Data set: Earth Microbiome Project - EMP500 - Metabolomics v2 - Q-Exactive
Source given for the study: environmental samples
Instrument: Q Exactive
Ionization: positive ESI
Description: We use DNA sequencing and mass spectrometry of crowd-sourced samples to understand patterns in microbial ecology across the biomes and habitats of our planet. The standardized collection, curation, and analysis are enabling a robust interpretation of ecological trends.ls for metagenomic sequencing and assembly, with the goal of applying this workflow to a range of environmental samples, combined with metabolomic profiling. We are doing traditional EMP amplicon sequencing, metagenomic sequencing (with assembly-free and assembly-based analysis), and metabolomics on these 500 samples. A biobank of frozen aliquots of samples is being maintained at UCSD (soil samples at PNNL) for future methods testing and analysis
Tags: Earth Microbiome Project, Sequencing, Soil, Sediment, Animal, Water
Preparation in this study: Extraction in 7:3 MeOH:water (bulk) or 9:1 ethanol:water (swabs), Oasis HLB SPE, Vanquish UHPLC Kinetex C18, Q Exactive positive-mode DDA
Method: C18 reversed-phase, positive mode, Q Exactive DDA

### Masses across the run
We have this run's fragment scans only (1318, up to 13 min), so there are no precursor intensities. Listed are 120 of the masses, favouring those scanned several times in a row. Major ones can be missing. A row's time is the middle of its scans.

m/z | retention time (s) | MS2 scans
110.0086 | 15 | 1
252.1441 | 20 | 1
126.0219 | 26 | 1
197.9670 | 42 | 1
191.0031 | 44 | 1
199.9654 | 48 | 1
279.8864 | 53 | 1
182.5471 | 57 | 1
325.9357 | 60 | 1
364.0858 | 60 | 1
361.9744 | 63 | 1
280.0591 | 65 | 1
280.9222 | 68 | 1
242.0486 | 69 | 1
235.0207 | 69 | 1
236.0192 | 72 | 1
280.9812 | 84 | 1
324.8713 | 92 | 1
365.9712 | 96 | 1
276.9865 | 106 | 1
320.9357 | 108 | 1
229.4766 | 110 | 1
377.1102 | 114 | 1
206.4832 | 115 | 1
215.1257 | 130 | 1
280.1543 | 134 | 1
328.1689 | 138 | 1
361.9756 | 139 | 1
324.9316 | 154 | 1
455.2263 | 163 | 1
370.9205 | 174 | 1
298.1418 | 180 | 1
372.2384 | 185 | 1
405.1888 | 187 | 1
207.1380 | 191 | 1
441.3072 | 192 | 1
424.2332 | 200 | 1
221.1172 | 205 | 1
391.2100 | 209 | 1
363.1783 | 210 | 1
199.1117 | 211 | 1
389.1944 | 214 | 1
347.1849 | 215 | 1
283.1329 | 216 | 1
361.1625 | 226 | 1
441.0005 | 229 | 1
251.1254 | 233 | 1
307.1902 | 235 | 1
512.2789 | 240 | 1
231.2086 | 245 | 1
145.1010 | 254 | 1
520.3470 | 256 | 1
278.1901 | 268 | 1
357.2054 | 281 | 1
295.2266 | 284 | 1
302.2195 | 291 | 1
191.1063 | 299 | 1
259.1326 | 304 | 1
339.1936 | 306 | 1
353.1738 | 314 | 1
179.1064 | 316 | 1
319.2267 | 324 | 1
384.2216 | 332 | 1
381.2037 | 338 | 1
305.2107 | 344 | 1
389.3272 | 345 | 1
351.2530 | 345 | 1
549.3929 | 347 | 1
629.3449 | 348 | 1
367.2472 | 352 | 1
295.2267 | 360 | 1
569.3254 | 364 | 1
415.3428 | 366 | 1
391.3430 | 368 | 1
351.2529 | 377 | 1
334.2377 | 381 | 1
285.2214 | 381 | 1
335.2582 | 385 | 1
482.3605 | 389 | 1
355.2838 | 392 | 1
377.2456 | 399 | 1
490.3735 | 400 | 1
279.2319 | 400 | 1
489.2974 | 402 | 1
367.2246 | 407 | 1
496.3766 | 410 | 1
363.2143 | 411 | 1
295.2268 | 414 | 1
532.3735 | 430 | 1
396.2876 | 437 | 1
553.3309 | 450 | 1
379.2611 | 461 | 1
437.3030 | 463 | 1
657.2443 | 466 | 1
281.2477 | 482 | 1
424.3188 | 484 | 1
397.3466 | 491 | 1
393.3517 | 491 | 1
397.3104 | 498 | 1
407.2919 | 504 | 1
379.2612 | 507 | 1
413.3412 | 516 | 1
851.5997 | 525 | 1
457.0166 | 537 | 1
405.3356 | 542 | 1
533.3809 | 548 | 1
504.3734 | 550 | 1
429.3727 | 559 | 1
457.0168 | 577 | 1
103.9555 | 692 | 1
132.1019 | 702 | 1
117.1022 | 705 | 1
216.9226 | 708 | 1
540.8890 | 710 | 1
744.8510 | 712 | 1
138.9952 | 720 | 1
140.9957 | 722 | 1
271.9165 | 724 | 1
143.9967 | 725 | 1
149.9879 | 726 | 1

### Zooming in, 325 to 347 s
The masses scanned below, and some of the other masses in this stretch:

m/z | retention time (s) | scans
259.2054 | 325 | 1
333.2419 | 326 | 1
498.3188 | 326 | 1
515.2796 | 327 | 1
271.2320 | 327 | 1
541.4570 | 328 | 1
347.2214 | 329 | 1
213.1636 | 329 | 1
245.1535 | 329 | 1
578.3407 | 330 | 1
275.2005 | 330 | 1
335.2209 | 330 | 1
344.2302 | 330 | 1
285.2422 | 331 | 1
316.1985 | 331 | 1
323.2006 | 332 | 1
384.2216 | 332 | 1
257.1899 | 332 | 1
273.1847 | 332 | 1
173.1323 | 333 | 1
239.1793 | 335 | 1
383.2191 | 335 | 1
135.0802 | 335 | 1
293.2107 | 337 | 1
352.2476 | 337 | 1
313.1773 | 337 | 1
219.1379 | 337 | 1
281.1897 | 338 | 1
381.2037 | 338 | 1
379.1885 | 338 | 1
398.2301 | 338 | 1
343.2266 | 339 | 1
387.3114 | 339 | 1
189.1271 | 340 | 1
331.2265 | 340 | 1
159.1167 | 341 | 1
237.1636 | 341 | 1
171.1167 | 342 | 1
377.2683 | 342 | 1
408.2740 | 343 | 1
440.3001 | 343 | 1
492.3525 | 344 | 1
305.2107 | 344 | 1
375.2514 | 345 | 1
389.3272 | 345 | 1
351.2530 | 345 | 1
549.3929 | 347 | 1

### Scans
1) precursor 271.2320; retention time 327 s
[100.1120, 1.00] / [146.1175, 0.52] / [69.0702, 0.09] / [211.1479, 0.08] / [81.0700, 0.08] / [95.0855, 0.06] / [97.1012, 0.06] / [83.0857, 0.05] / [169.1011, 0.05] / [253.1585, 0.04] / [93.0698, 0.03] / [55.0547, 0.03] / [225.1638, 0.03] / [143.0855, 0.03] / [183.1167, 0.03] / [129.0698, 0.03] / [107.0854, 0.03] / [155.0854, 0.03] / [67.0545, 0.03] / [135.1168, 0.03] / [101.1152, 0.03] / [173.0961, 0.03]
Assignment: By mass alone: 69.0702 C5H9+. No formula scored well. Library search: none.

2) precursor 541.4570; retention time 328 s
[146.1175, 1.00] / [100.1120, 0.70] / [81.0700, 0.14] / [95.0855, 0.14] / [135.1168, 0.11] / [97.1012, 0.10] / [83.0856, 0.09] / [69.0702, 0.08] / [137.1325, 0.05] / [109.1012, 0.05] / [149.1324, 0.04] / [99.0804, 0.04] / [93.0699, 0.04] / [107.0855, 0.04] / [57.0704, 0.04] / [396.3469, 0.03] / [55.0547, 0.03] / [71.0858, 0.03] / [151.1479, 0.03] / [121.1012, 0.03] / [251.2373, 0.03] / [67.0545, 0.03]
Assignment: Formula candidates: C31H61N2O5+, score 0.81. Under C31H61N2O5+: fragment formulas: 149.1324 C11H17+, 146.1175 C7H16NO2+, 137.1325 C10H17+, 135.1168 C10H15+, 109.1012 C8H13+, 100.1120 C6H14N+, 99.0804 C6H11O+, 97.1012 C7H13+, 95.0855 C7H11+, 93.0699 C7H9+, 83.0856 C6H11+, 81.0700 C6H9+, 69.0702 C5H9+. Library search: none.

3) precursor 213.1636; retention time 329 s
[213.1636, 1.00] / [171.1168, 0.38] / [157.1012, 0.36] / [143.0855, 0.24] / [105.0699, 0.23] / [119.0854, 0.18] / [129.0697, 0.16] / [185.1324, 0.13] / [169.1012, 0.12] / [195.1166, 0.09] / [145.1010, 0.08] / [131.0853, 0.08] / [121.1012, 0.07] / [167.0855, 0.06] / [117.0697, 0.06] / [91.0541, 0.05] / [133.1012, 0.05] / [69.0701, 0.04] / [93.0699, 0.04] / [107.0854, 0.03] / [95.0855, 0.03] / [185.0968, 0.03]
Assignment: Ion formula C16H21+; adduct and structure open. May be an in-source fragment. Estimated probability 1.00.
Peak assignments: 69.0701 = C5H9+ | 91.0541 = C7H7+ | 93.0699 = C7H9+ | 95.0855 = C7H11+ | 105.0699 = C8H9+ | 107.0854 = C8H11+ | 117.0697 = C9H9+ | 119.0854 = C9H11+ | 121.1012 = C9H13+ | 129.0697 = C10H9+ | 131.0853 = C10H11+ | 133.1012 = C10H13+ | 143.0855 = C11H11+ | 145.1010 = C11H13+ | 157.1012 = C12H13+ | 169.1012 = C13H13+ | 171.1168 = C13H15+ | 185.1324 = C14H17+ | 213.1636 = C16H21+ precursor

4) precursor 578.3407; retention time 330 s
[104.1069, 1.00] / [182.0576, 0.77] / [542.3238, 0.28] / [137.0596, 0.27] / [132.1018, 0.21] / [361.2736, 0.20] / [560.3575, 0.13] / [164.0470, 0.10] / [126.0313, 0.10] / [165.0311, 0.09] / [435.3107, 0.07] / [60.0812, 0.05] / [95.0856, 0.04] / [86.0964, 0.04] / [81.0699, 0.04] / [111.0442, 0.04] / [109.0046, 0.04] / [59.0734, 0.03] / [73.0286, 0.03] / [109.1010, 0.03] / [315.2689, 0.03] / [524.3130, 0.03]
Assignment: By mass alone: 132.1018 C6H14NO2+, 104.1069 C5H14NO+, 60.0812 C3H10N+. No formula scored well. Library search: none.

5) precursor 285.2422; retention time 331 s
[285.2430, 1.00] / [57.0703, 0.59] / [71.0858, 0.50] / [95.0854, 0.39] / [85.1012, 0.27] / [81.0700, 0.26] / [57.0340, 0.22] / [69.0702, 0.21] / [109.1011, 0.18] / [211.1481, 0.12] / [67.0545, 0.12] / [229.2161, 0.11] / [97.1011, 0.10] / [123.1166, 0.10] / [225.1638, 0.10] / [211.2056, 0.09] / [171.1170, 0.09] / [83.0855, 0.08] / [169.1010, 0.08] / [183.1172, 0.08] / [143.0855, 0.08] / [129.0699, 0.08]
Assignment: Ion formula C17H33O3+; adduct and structure open. Estimated probability 1.00. Class: Glycerolipids.
Peak assignments: 57.0340 = C3H5O+ | 57.0703 = C4H9+ | 67.0545 = C5H7+ | 69.0702 = C5H9+ | 71.0858 = C5H11+ | 81.0700 = C6H9+ | 83.0855 = C6H11+ | 85.1012 = C6H13+ | 95.0854 = C7H11+ | 97.1011 = C7H13+ | 109.1011 = C8H13+ | 123.1166 = C9H15+ | 211.2056 = C14H27O+ | 229.2161 = C14H29O2+ | 285.2430 = C17H33O3+ precursor

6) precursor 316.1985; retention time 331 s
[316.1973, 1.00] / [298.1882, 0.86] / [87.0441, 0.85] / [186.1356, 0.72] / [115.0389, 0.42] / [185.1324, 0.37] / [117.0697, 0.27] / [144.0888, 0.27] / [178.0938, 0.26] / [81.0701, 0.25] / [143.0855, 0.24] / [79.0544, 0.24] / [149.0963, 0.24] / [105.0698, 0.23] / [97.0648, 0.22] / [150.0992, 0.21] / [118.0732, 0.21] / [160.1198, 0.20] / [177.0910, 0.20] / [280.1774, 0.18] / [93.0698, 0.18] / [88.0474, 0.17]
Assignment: Ion formula C20H27O3+; adduct and structure open. The selected precursor is its M+1 isotope peak. Estimated probability 0.92.

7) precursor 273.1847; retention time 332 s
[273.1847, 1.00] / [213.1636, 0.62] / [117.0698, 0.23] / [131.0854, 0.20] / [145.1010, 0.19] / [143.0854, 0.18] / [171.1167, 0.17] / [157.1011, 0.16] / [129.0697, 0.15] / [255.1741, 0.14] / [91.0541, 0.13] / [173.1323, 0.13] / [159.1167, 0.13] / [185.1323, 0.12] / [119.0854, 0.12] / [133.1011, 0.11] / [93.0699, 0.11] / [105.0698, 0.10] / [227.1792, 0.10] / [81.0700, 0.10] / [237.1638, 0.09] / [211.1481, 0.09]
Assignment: A weak lead: FA 18:5;O, C18H26O3, [M+H-H2O]+. Estimated probability 0.52.
Peak assignments: 81.0700 = C6H9+ | 91.0541 = C7H7+ | 93.0699 = C7H9+ | 105.0698 = C8H9+ | 117.0698 = C9H9+ | 119.0854 = C9H11+ | 129.0697 = C10H9+ | 131.0854 = C10H11+ | 133.1011 = C10H13+ | 143.0854 = C11H11+ | 145.1010 = C11H13+ | 157.1011 = C12H13+ | 159.1167 = C12H15+ | 171.1167 = C13H15+ | 173.1323 = C13H17+ | 185.1323 = C14H17+ | 211.1481 = C16H19+ | 213.1636 = C16H21+ | 227.1792 = C17H23+ | 237.1638 = C18H21+ | 255.1741 = C18H23O+ | 273.1847 = C18H25O2+ precursor

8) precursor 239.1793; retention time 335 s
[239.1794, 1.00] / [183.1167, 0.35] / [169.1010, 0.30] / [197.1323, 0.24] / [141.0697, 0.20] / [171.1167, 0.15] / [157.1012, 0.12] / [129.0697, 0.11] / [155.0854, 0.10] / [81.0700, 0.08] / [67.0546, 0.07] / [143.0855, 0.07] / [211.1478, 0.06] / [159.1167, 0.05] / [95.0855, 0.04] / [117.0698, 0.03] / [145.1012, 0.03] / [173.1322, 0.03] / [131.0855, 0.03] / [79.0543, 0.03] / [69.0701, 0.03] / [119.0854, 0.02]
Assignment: Ion formula C18H23+; adduct and structure open. Estimated probability 0.98.
Peak assignments: 67.0546 = C5H7+ | 69.0701 = C5H9+ | 79.0543 = C6H7+ | 81.0700 = C6H9+ | 95.0855 = C7H11+ | 117.0698 = C9H9+ | 119.0854 = C9H11+ | 129.0697 = C10H9+ | 131.0855 = C10H11+ | 141.0697 = C11H9+ | 143.0855 = C11H11+ | 145.1012 = C11H13+ | 155.0854 = C12H11+ | 157.1012 = C12H13+ | 159.1167 = C12H15+ | 169.1010 = C13H13+ | 171.1167 = C13H15+ | 173.1322 = C13H17+ | 183.1167 = C14H15+ | 197.1323 = C15H17+ | 211.1478 = C16H19+ | 239.1794 = C18H23+ precursor

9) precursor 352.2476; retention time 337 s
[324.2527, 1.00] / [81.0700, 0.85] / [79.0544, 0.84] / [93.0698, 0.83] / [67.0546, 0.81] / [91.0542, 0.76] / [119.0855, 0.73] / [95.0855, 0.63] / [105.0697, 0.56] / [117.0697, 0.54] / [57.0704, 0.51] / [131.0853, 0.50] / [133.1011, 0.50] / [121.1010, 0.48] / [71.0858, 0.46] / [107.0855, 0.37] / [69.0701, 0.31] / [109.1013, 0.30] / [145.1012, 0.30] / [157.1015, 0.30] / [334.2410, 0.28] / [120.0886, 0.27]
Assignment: Ion formula C20H34NO4+; adduct and structure open. Estimated probability 1.00.
Peak assignments: 57.0704 = C4H9+ | 67.0546 = C5H7+ | 69.0701 = C5H9+ | 71.0858 = C5H11+ | 79.0544 = C6H7+ | 81.0700 = C6H9+ | 91.0542 = C7H7+ | 93.0698 = C7H9+ | 95.0855 = C7H11+ | 105.0697 = C8H9+ | 107.0855 = C8H11+ | 109.1013 = C8H13+ | 117.0697 = C9H9+ | 119.0855 = C9H11+ | 121.1010 = C9H13+ | 131.0853 = C10H11+ | 133.1011 = C10H13+ | 145.1012 = C11H13+ | 157.1015 = C12H13+ | 324.2527 = C19H34NO3+

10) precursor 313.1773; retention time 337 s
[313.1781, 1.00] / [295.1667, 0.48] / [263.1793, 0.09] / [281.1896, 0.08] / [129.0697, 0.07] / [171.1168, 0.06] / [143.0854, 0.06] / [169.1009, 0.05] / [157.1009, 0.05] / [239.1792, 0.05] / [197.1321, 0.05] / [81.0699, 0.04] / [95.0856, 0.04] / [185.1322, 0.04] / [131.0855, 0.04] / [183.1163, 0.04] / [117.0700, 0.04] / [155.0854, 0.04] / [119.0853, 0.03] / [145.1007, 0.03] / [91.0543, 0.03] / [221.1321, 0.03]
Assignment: Ion formula C18H26NaO3+; adduct and structure open. This ion alone may not settle the call. Estimated probability 0.92.
Peak assignments: 81.0699 = C6H9+ | 91.0543 = C7H7+ | 95.0856 = C7H11+ | 117.0700 = C9H9+ | 119.0853 = C9H11+ | 129.0697 = C10H9+ | 131.0855 = C10H11+ | 143.0854 = C11H11+ | 145.1007 = C11H13+ | 155.0854 = C12H11+ | 157.1009 = C12H13+ | 169.1009 = C13H13+ | 171.1168 = C13H15+ | 183.1163 = C14H15+ | 185.1322 = C14H17+ | 197.1321 = C15H17+ | 221.1321 = C17H17+ | 239.1792 = C18H23+ | 295.1667 = C18H24NaO2+ | 313.1781 = C18H26NaO3+ precursor

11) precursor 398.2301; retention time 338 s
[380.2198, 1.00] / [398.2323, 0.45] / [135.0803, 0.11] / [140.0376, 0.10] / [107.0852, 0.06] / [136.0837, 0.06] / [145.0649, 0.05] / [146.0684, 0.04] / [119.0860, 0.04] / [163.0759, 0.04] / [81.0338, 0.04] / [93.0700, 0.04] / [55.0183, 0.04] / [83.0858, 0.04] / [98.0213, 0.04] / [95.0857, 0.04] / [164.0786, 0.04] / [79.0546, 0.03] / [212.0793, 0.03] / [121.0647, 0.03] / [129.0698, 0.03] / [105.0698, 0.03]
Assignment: Losses from the precursor: H2O to 380.2198. By mass alone: 135.0803 C9H11O+, 107.0852 C8H11+. No formula scored well. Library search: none.

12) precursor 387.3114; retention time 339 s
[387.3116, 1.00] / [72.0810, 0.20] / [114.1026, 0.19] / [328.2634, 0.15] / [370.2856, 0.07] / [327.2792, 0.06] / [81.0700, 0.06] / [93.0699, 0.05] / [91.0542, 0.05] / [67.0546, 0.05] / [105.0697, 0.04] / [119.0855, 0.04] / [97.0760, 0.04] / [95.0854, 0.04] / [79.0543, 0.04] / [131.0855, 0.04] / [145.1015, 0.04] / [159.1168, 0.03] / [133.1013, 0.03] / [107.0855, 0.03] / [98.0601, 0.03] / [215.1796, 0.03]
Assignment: Likely formula C23H38N4O ([M+H]+, ion C23H39N4O+). Estimated probability 0.77.
Peak assignments: 67.0546 = C5H7+ | 72.0810 = C4H10N+ | 79.0543 = C6H7+ | 81.0700 = C6H9+ | 91.0542 = C7H7+ | 93.0699 = C7H9+ | 95.0854 = C7H11+ | 97.0760 = C5H9N2+ | 98.0601 = C5H8NO+ | 105.0697 = C8H9+ | 107.0855 = C8H11+ | 114.1026 = C5H12N3+ | 119.0855 = C9H11+ | 131.0855 = C10H11+ | 133.1013 = C10H13+ | 145.1015 = C11H13+ | 159.1168 = C12H15+ | 215.1796 = C16H23+ | 327.2792 = C22H35N2+ | 328.2634 = C22H34NO+ | 370.2856 = C23H36N3O+ | 387.3116 = C23H39N4O+ precursor

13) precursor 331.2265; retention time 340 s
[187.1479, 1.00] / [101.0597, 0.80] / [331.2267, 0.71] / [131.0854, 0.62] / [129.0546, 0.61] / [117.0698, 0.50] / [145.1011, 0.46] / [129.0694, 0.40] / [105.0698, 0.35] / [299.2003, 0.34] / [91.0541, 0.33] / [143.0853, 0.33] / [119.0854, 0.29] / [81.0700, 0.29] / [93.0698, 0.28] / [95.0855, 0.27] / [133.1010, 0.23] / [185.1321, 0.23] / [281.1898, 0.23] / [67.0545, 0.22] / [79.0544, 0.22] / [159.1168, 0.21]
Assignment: Ion formula C21H31O3+; adduct and structure open. Estimated probability 1.00.
Peak assignments: 67.0545 = C5H7+ | 79.0544 = C6H7+ | 81.0700 = C6H9+ | 91.0541 = C7H7+ | 93.0698 = C7H9+ | 95.0855 = C7H11+ | 101.0597 = C5H9O2+ | 105.0698 = C8H9+ | 117.0698 = C9H9+ | 119.0854 = C9H11+ | 129.0546 = C6H9O3+ | 129.0694 = C10H9+ | 131.0854 = C10H11+ | 133.1010 = C10H13+ | 143.0853 = C11H11+ | 145.1011 = C11H13+ | 159.1168 = C12H15+ | 185.1321 = C14H17+ | 187.1479 = C14H19+ | 281.1898 = C20H25O+ | 299.2003 = C20H27O2+ | 331.2267 = C21H31O3+ precursor

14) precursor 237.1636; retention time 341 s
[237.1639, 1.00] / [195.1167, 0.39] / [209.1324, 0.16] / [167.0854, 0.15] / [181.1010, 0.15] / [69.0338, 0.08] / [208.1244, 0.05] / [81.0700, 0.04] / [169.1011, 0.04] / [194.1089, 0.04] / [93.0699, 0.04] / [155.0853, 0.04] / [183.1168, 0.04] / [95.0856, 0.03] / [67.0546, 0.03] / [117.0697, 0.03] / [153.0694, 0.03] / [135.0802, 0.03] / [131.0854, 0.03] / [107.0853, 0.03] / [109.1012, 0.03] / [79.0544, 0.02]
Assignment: Ion formula C18H21+; adduct and structure open. Estimated probability 1.00.
Peak assignments: 67.0546 = C5H7+ | 79.0544 = C6H7+ | 81.0700 = C6H9+ | 93.0699 = C7H9+ | 95.0856 = C7H11+ | 107.0853 = C8H11+ | 109.1012 = C8H13+ | 117.0697 = C9H9+ | 131.0854 = C10H11+ | 153.0694 = C12H9+ | 155.0853 = C12H11+ | 167.0854 = C13H11+ | 169.1011 = C13H13+ | 181.1010 = C14H13+ | 183.1168 = C14H15+ | 194.1089 = C15H14+• | 195.1167 = C15H15+ | 208.1244 = C16H16+• | 209.1324 = C16H17+ | 237.1639 = C18H21+ precursor

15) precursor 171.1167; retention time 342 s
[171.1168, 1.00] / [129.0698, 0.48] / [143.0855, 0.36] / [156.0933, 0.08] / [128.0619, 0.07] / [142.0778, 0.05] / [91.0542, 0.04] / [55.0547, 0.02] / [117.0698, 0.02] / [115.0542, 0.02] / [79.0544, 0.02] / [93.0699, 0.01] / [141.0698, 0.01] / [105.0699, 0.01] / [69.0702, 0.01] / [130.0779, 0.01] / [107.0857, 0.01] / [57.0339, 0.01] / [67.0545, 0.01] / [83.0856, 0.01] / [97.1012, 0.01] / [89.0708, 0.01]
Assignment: Ion formula C13H15+; adduct and structure open. Estimated probability 0.99.
Peak assignments: 55.0547 = C4H7+ | 91.0542 = C7H7+ | 117.0698 = C9H9+ | 128.0619 = C10H8+• | 129.0698 = C10H9+ | 142.0778 = C11H10+• | 143.0855 = C11H11+ | 156.0933 = C12H12+• | 171.1168 = C13H15+ precursor

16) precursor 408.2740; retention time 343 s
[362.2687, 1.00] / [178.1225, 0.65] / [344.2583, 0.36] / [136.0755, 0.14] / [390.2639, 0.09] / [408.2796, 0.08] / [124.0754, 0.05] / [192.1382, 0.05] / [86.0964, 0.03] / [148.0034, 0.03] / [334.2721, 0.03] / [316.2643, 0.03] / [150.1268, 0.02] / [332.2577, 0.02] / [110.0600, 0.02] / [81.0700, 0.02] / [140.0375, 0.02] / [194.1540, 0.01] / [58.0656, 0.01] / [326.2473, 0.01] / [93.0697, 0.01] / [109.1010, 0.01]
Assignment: Likely formula C23H37NO5 ([M+H]+, ion C23H38NO5+). Estimated probability 0.94. Class: Prenol lipids.
Ranked candidates for C23H37NO5 [M+H]+: CC(=CCCC(C)CCCC1=CCN(CC(=O)O)C1=O)CCCC(C)CC(=O)O (in silico): 0.13 | CC(=CCCC(C)CCCC1=CC(=O)N(CC(=O)O)C1)CCCC(C)CC(=O)O (in silico): 0.06 | none of these: 0.81
Peak assignments: 124.0754 = C7H10NO+ | 136.0755 = C8H10NO+ | 178.1225 = C11H16NO+ | 192.1382 = C12H18NO+ | 344.2583 = C22H34NO2+ | 362.2687 = C22H36NO3+ | 390.2639 = C23H36NO4+

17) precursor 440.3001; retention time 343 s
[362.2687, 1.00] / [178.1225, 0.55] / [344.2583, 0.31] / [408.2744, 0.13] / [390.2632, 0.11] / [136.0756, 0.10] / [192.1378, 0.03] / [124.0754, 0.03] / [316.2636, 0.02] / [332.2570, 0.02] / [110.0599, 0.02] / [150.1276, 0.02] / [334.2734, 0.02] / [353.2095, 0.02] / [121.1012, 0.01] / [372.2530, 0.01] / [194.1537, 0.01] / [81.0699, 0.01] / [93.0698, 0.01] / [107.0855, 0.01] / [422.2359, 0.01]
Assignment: Tentative composition C24H42NO6+. Estimated probability 0.81.
Peak assignments: 136.0756 = C8H10NO+ | 178.1225 = C11H16NO+ | 344.2583 = C22H34NO2+ | 362.2687 = C22H36NO3+ | 390.2632 = C23H36NO4+ | 408.2744 = C23H38NO5+

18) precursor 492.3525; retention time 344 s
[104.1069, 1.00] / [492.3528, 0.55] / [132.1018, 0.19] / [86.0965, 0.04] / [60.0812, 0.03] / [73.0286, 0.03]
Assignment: Tentative composition C25H50NO8+. Estimated probability 0.57.
Peak assignments: 86.0965 = C5H12N+ | 104.1069 = C5H14NO+ | 132.1018 = C6H14NO2+ | 492.3528 = C25H50NO8+ precursor

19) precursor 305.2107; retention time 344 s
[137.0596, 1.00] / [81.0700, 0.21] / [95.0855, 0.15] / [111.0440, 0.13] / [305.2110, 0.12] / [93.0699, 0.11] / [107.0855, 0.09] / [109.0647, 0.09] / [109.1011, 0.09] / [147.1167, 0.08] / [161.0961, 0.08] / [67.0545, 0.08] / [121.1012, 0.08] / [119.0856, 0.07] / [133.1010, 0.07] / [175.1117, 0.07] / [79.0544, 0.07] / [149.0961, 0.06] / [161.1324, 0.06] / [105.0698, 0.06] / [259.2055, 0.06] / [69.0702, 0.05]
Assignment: Ion formula C19H29O3+; adduct and structure open. Estimated probability 0.98.
Peak assignments: 67.0545 = C5H7+ | 69.0702 = C5H9+ | 79.0544 = C6H7+ | 81.0700 = C6H9+ | 93.0699 = C7H9+ | 95.0855 = C7H11+ | 105.0698 = C8H9+ | 107.0855 = C8H11+ | 109.0647 = C7H9O+ | 109.1011 = C8H13+ | 111.0440 = C6H7O2+ | 119.0856 = C9H11+ | 121.1012 = C9H13+ | 133.1010 = C10H13+ | 137.0596 = C8H9O2+ | 147.1167 = C11H15+ | 149.0961 = C10H13O+ | 161.0961 = C11H13O+ | 161.1324 = C12H17+ | 175.1117 = C12H15O+ | 259.2055 = C18H27O+ | 305.2110 = C19H29O3+ precursor

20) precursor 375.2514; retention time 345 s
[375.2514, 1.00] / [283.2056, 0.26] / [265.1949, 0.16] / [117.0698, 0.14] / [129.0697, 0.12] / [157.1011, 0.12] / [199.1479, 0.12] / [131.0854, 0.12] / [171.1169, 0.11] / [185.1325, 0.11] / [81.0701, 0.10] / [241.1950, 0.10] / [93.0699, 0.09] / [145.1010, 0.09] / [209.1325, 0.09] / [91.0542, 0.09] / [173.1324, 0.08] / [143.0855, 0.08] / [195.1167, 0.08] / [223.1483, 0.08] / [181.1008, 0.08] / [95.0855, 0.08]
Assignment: Ion formula C23H35O4+; adduct and structure open. Estimated probability 1.00.
Peak assignments: 81.0701 = C6H9+ | 91.0542 = C7H7+ | 93.0699 = C7H9+ | 95.0855 = C7H11+ | 117.0698 = C9H9+ | 129.0697 = C10H9+ | 131.0854 = C10H11+ | 143.0855 = C11H11+ | 145.1010 = C11H13+ | 157.1011 = C12H13+ | 171.1169 = C13H15+ | 173.1324 = C13H17+ | 181.1008 = C14H13+ | 185.1325 = C14H17+ | 195.1167 = C15H15+ | 199.1479 = C15H19+ | 241.1950 = C18H25+ | 265.1949 = C20H25+ | 283.2056 = C20H27O+ | 375.2514 = C23H35O4+ precursor

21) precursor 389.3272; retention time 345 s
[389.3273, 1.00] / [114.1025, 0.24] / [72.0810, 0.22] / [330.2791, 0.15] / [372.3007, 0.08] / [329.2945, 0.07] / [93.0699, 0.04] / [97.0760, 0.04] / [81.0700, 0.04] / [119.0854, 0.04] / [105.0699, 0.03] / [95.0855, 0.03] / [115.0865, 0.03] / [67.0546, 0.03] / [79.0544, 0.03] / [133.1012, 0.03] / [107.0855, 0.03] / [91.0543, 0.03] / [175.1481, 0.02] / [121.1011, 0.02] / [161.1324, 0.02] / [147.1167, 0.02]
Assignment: Tentative composition C23H41N4O+. Estimated probability 0.70.
Peak assignments: 67.0546 = C5H7+ | 72.0810 = C4H10N+ | 79.0544 = C6H7+ | 81.0700 = C6H9+ | 91.0543 = C7H7+ | 93.0699 = C7H9+ | 95.0855 = C7H11+ | 97.0760 = C5H9N2+ | 105.0699 = C8H9+ | 107.0855 = C8H11+ | 114.1025 = C5H12N3+ | 115.0865 = C5H11N2O+ | 119.0854 = C9H11+ | 121.1011 = C9H13+ | 133.1012 = C10H13+ | 147.1167 = C11H15+ | 161.1324 = C12H17+ | 175.1481 = C13H19+ | 329.2945 = C22H37N2+ | 330.2791 = C22H36NO+ | 372.3007 = C23H38N3O+ | 389.3273 = C23H41N4O+ precursor

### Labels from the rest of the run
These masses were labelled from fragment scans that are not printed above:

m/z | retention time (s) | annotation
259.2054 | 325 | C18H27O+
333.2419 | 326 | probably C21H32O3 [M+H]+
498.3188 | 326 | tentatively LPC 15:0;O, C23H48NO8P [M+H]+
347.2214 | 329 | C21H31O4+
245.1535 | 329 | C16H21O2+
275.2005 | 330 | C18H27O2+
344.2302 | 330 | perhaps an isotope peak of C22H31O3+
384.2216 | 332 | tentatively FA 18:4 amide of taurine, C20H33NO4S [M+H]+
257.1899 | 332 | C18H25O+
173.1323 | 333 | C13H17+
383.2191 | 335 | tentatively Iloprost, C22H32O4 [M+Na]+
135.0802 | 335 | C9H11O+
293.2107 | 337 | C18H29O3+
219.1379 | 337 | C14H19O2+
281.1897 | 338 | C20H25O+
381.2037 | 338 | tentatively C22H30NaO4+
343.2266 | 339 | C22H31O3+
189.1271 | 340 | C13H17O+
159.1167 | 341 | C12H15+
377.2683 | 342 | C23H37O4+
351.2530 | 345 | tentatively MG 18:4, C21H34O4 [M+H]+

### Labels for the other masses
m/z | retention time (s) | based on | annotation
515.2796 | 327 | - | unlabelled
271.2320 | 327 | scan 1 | unlabelled
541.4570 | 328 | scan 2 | unlabelled
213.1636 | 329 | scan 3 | C16H21+
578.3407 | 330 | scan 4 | unlabelled
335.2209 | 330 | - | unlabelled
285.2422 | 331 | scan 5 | C17H33O3+
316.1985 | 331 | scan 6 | perhaps an isotope peak of C20H27O3+
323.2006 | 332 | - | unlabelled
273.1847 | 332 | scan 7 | tentatively FA 18:5;O, C18H26O3 [M+H-H2O]+
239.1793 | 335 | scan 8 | C18H23+
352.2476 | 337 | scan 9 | C20H34NO4+
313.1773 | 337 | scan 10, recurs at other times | probably C18H26NaO3+ (perhaps background, or a peak's tail)
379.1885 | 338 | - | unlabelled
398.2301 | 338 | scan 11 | unlabelled
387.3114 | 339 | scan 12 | probably C23H38N4O [M+H]+
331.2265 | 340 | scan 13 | C21H31O3+
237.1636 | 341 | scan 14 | C18H21+
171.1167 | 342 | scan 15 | C13H15+
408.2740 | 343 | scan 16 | probably C23H37NO5 [M+H]+
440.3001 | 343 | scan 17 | tentatively C24H42NO6+
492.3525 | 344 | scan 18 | tentatively C25H50NO8+
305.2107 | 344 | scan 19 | C19H29O3+
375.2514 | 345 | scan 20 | C23H35O4+
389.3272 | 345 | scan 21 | tentatively C23H41N4O+
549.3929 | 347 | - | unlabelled